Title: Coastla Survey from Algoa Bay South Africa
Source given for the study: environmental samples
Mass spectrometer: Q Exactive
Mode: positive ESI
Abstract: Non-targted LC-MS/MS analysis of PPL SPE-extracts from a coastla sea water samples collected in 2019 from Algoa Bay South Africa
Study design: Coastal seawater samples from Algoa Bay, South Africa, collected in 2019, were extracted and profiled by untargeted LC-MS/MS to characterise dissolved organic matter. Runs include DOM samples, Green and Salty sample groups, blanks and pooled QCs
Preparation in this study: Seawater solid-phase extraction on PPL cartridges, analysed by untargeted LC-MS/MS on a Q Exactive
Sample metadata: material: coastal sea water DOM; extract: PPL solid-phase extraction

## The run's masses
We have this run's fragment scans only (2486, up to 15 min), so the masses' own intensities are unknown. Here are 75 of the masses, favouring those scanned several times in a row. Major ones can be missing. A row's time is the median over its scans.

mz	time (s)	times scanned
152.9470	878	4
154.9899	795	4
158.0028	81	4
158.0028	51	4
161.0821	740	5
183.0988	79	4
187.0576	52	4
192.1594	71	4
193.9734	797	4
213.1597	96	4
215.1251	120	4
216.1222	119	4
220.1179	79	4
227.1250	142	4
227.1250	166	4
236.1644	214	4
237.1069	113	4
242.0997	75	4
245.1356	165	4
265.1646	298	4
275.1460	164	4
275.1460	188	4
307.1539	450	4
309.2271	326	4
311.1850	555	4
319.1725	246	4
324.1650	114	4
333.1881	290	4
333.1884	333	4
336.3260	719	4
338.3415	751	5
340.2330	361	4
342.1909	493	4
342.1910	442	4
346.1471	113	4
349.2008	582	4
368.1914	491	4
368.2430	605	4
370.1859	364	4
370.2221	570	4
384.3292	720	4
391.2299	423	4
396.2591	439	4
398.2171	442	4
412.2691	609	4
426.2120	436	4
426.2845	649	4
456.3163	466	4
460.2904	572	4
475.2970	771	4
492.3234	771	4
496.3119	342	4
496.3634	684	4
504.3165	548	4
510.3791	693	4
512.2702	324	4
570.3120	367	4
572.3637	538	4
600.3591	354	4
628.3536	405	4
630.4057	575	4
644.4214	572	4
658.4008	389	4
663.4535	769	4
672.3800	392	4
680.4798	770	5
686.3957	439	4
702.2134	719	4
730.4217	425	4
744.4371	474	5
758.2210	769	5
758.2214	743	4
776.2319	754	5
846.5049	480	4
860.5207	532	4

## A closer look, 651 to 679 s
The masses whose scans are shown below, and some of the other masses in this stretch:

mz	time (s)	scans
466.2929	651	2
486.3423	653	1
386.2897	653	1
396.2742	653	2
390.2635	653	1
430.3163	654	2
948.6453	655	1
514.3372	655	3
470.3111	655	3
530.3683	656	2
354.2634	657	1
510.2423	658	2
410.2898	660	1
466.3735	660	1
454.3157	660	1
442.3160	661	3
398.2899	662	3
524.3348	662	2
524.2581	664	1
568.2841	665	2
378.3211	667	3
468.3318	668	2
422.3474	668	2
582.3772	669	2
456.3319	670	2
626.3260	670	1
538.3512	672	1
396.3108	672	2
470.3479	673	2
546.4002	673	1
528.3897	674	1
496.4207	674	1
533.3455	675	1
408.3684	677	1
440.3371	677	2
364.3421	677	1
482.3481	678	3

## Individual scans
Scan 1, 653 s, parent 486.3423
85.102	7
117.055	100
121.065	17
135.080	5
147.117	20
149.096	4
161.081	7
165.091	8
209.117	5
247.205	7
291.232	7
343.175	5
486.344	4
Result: The ion is C26H48NO7+. (p = 0.99).
Assigned peaks: 85.102: C6H13+; 117.055: C5H9O3+; 121.065: C8H9O+; 135.080: C9H11O+; 147.117: C11H15+; 149.096: C10H13O+; 161.081: C7H13O4+; 165.091: C10H13O2+; 209.117: C12H17O3+; 247.205: C17H27O+; 291.232: C19H31O2+; 343.175: C17H27O7+; 486.344: C26H48NO7+ (precursor)

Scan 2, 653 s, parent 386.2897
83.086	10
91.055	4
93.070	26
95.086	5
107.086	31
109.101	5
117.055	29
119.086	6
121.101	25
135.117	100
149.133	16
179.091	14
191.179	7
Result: The ion is C21H40NO5+. (p = 0.98).
Assigned peaks: 83.086: C6H11+; 91.055: C7H7+; 93.070: C7H9+; 95.086: C7H11+; 107.086: C8H11+; 109.101: C8H13+; 117.055: C5H9O3+; 119.086: C9H11+; 121.101: C9H13+; 135.117: C10H15+; 149.133: C11H17+; 179.091: C7H15O5+; 191.179: C14H23+

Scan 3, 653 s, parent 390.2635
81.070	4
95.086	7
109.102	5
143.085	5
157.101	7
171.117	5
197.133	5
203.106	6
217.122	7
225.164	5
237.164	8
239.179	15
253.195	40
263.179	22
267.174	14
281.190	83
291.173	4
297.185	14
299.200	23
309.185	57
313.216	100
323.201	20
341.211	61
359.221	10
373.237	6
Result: The ion is C23H36NO4+. (p = 0.97).
Assigned peaks: 81.070: C6H9+; 95.086: C7H11+; 109.102: C8H13+; 143.085: C11H11+; 157.101: C12H13+; 171.117: C13H15+; 197.133: C15H17+; 203.106: C13H15O2+; 217.122: C14H17O2+; 225.164: C17H21+; 239.179: C18H23+; 253.195: C19H25+; 263.179: C20H23+; 281.190: C20H25O+; 297.185: C20H25O2+; 299.200: C20H27O2+ (C3H9NO2 lost); 309.185: C21H25O2+; 313.216: C21H29O2+ (C2H7NO2 lost); 323.201: C22H27O2+; 341.211: C22H29O3+; 359.221: C22H31O4+ (CH5N lost)

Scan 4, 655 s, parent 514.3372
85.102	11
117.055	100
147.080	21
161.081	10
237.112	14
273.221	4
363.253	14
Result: Likely formula C27H44O8 ([M+NH4]+, ion C27H48NO8+). (p = 0.96).
Assigned peaks: 85.102: C6H13+; 117.055: C5H9O3+; 147.080: C10H11O+; 161.081: C7H13O4+; 237.112: C13H17O4+; 273.221: C19H29O+; 363.253: C22H35O4+

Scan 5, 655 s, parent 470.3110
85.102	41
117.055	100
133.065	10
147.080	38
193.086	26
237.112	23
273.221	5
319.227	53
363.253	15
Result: The ion is C25H44NO7+. (p = 0.97).
Assigned peaks: 85.102: C6H13+; 117.055: C5H9O3+; 133.065: C9H9O+; 147.080: C10H11O+; 193.086: C11H13O3+; 237.112: C13H17O4+; 273.221: C19H29O+; 319.227: C20H31O3+; 363.253: C22H35O4+

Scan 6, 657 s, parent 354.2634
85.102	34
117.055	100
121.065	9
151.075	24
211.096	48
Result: The ion is C20H36NO4+. (p = 1.00).
Assigned peaks: 85.102: C6H13+; 117.055: C5H9O3+; 121.065: C8H9O+; 151.075: C9H11O2+; 211.096: C11H15O4+

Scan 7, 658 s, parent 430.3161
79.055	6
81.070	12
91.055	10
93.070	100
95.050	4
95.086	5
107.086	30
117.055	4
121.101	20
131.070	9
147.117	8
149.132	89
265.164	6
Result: Likely formula C23H40O6 ([M+NH4]+, ion C23H44NO6+). (p = 0.97).
Assigned peaks: 79.055: C6H7+; 81.070: C6H9+; 91.055: C7H7+; 93.070: C7H9+; 95.050: C6H7O+; 95.086: C7H11+; 107.086: C8H11+; 117.055: C5H9O3+; 121.101: C9H13+; 131.070: C6H11O3+; 147.117: C11H15+; 149.132: C11H17+; 265.164: C12H25O6+

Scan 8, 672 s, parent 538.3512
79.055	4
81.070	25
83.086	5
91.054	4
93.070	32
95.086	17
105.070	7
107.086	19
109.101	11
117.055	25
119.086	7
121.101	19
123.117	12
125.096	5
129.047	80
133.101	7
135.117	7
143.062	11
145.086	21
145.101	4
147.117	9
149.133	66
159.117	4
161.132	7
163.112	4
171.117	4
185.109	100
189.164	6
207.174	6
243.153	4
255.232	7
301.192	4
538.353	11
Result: By mass alone: 161.132 C12H17+, 149.133 C11H17+, 147.117 C11H15+, 145.086 C7H13O3+, 135.117 C10H15+, 133.101 C10H13+, 123.117 C9H15+, 121.101 C9H13+, 119.086 C9H11+, 117.055 C5H9O3+, 109.101 C8H13+, 107.086 C8H11+, 105.070 C8H9+, 95.086 C7H11+, 93.070 C7H9+, 81.070 C6H9+. Ranked ion formulas (unconfirmed): C26H53NO8P+, score 0.27.

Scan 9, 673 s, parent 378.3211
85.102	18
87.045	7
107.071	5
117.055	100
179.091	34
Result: [M+NH4]+ of C20H40O5; a weak lead is methyl 2-[2-(2-tridecoxyethoxy)ethoxy]acetate, CCCCCCCCCCCCCOCCOCCOCC(=O)OC or something close to it. (p = 0.54).
Assigned peaks: 85.102: C6H13+; 87.045: C4H7O2+; 107.071: C4H11O3+; 117.055: C5H9O3+; 179.091: C7H15O5+

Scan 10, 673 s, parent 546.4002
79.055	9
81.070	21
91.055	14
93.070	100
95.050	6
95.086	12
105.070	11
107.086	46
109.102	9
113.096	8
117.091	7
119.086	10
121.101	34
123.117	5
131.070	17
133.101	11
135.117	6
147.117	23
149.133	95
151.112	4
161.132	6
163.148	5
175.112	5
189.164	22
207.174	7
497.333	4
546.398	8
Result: Ion formula probably C29H56NO8+. (p = 0.67).
Assigned peaks: 79.055: C6H7+; 81.070: C6H9+; 91.055: C7H7+; 93.070: C7H9+; 95.050: C6H7O+; 95.086: C7H11+; 105.070: C8H9+; 107.086: C8H11+; 109.102: C8H13+; 113.096: C7H13O+; 117.091: C6H13O2+; 119.086: C9H11+; 121.101: C9H13+; 123.117: C9H15+; 131.070: C6H11O3+; 133.101: C10H13+; 135.117: C10H15+; 147.117: C11H15+; 149.133: C11H17+; 151.112: C10H15O+; 161.132: C12H17+; 163.148: C12H19+; 175.112: C12H15O+; 189.164: C14H21+; 207.174: C14H23O+; 546.398: C29H56NO8+ (precursor)

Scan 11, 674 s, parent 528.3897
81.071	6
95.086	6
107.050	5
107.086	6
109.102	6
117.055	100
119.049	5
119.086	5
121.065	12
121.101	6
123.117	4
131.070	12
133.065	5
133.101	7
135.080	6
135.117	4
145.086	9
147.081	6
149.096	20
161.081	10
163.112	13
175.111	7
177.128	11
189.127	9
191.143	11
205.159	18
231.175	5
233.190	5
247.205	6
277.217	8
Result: Likely formula C29H50O7 ([M+NH4]+, ion C29H54NO7+). (p = 0.82).
Assigned peaks: 81.071: C6H9+; 95.086: C7H11+; 107.050: C7H7O+; 107.086: C8H11+; 109.102: C8H13+; 117.055: C5H9O3+; 119.049: C8H7O+; 119.086: C9H11+; 121.065: C8H9O+; 121.101: C9H13+; 123.117: C9H15+; 131.070: C6H11O3+; 133.065: C9H9O+; 133.101: C10H13+; 135.080: C9H11O+; 135.117: C10H15+; 145.086: C7H13O3+; 147.081: C10H11O+; 149.096: C10H13O+; 161.081: C7H13O4+; 163.112: C11H15O+; 175.111: C12H15O+; 177.128: C12H17O+; 189.127: C13H17O+; 191.143: C13H19O+; 205.159: C14H21O+; 231.175: C16H23O+; 233.190: C16H25O+; 247.205: C17H27O+; 277.217: C18H29O2+

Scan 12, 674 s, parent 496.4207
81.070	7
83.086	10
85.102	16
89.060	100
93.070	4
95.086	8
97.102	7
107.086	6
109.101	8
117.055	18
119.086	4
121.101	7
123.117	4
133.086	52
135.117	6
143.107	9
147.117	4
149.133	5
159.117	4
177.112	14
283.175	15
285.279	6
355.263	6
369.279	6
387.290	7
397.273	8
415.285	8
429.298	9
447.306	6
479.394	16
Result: [M+NH4]+ of C26H54O7; a weak lead is 3,6,9,12,15,18-Hexaoxadotriacontan-1-ol, CCCCCCCCCCCCCCOCCOCCOCCOCCOCCOCCO or something close to it. (p = 0.54). Likely class: Organooxygen compounds.
Assigned peaks: 81.070: C6H9+; 83.086: C6H11+; 85.102: C6H13+; 93.070: C7H9+; 95.086: C7H11+; 97.102: C7H13+; 107.086: C8H11+; 109.101: C8H13+; 117.055: C5H9O3+; 119.086: C9H11+; 121.101: C9H13+; 123.117: C9H15+; 135.117: C10H15+; 143.107: C8H15O2+; 147.117: C11H15+; 149.133: C11H17+; 159.117: C12H15+; 283.175: C12H27O7+; 479.394: C26H55O7+ (NH3 lost)

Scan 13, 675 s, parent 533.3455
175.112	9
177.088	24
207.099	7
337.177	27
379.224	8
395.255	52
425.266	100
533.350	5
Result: Comes out with scan 11, and together they fit one molecule, C29H50O7, as [M+NH4]+ there and [M+Na]+ here. The ion is then C29H50NaO7+.

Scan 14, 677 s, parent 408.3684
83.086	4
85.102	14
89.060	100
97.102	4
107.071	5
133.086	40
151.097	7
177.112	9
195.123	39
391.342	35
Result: [M+NH4]+ of C22H46O5; a weak lead is 2-[2-[2-(2-tetradecoxyethoxy)ethoxy]ethoxy]ethanol, CCCCCCCCCCCCCCOCCOCCOCCOCCO or something close to it. (p = 0.68). Likely class: Organooxygen compounds.
Assigned peaks: 83.086: C6H11+; 85.102: C6H13+; 97.102: C7H13+; 107.071: C4H11O3+; 151.097: C6H15O4+; 195.123: C8H19O5+; 391.342: C22H47O5+ (NH3 lost)

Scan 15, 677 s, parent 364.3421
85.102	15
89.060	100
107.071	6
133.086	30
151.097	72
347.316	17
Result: [M+NH4]+ of C20H42O4; a weak lead is 2-[2-(2-tetradecoxyethoxy)ethoxy]ethanol, CCCCCCCCCCCCCCOCCOCCOCCO or something close to it. (p = 0.61).
Assigned peaks: 85.102: C6H13+; 107.071: C4H11O3+; 151.097: C6H15O4+; 347.316: C20H43O4+ (NH3 lost)

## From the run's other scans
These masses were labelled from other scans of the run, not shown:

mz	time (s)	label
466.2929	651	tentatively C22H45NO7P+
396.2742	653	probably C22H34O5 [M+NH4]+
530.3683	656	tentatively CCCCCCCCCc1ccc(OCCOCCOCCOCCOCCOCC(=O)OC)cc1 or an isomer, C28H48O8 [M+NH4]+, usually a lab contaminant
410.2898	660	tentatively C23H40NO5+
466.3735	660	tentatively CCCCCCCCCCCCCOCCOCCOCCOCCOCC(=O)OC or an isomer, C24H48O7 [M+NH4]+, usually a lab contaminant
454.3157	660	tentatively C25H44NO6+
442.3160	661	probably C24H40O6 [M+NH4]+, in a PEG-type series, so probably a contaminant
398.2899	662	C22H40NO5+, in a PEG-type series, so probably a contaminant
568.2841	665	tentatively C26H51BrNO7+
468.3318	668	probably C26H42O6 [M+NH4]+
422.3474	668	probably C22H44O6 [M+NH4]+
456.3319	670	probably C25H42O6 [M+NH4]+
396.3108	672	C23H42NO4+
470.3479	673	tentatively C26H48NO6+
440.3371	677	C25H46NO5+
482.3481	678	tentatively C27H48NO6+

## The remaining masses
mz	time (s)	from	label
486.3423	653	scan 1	C26H48NO7+, in a PEG-type series, so probably a contaminant
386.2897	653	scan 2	C21H40NO5+
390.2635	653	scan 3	C23H36NO4+
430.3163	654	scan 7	probably C23H40O6 [M+NH4]+
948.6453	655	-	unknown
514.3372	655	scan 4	probably C27H44O8 [M+NH4]+
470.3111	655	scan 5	C25H44NO7+
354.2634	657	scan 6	C20H36NO4+, in a PEG-type series, so probably a contaminant
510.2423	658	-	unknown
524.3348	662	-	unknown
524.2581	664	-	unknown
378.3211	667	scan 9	tentatively methyl 2-[2-(2-tridecoxyethoxy)ethoxy]acetate or an isomer, C20H40O5 [M+NH4]+, usually a lab contaminant
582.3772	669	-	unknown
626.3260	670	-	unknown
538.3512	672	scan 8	unknown
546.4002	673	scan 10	tentatively C29H56NO8+
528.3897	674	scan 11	probably C29H50O7 [M+NH4]+
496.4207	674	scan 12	tentatively 3,6,9,12,15,18-Hexaoxadotriacontan-1-ol or an isomer, C26H54O7 [M+NH4]+, usually a lab contaminant
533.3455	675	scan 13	tentatively C29H50NaO7+
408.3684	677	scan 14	tentatively 2-[2-[2-(2-tetradecoxyethoxy)ethoxy]ethoxy]ethanol or an isomer, C22H46O5 [M+NH4]+, usually a lab contaminant
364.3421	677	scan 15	tentatively 2-[2-(2-tetradecoxyethoxy)ethoxy]ethanol or an isomer, C20H42O4 [M+NH4]+, usually a lab contaminant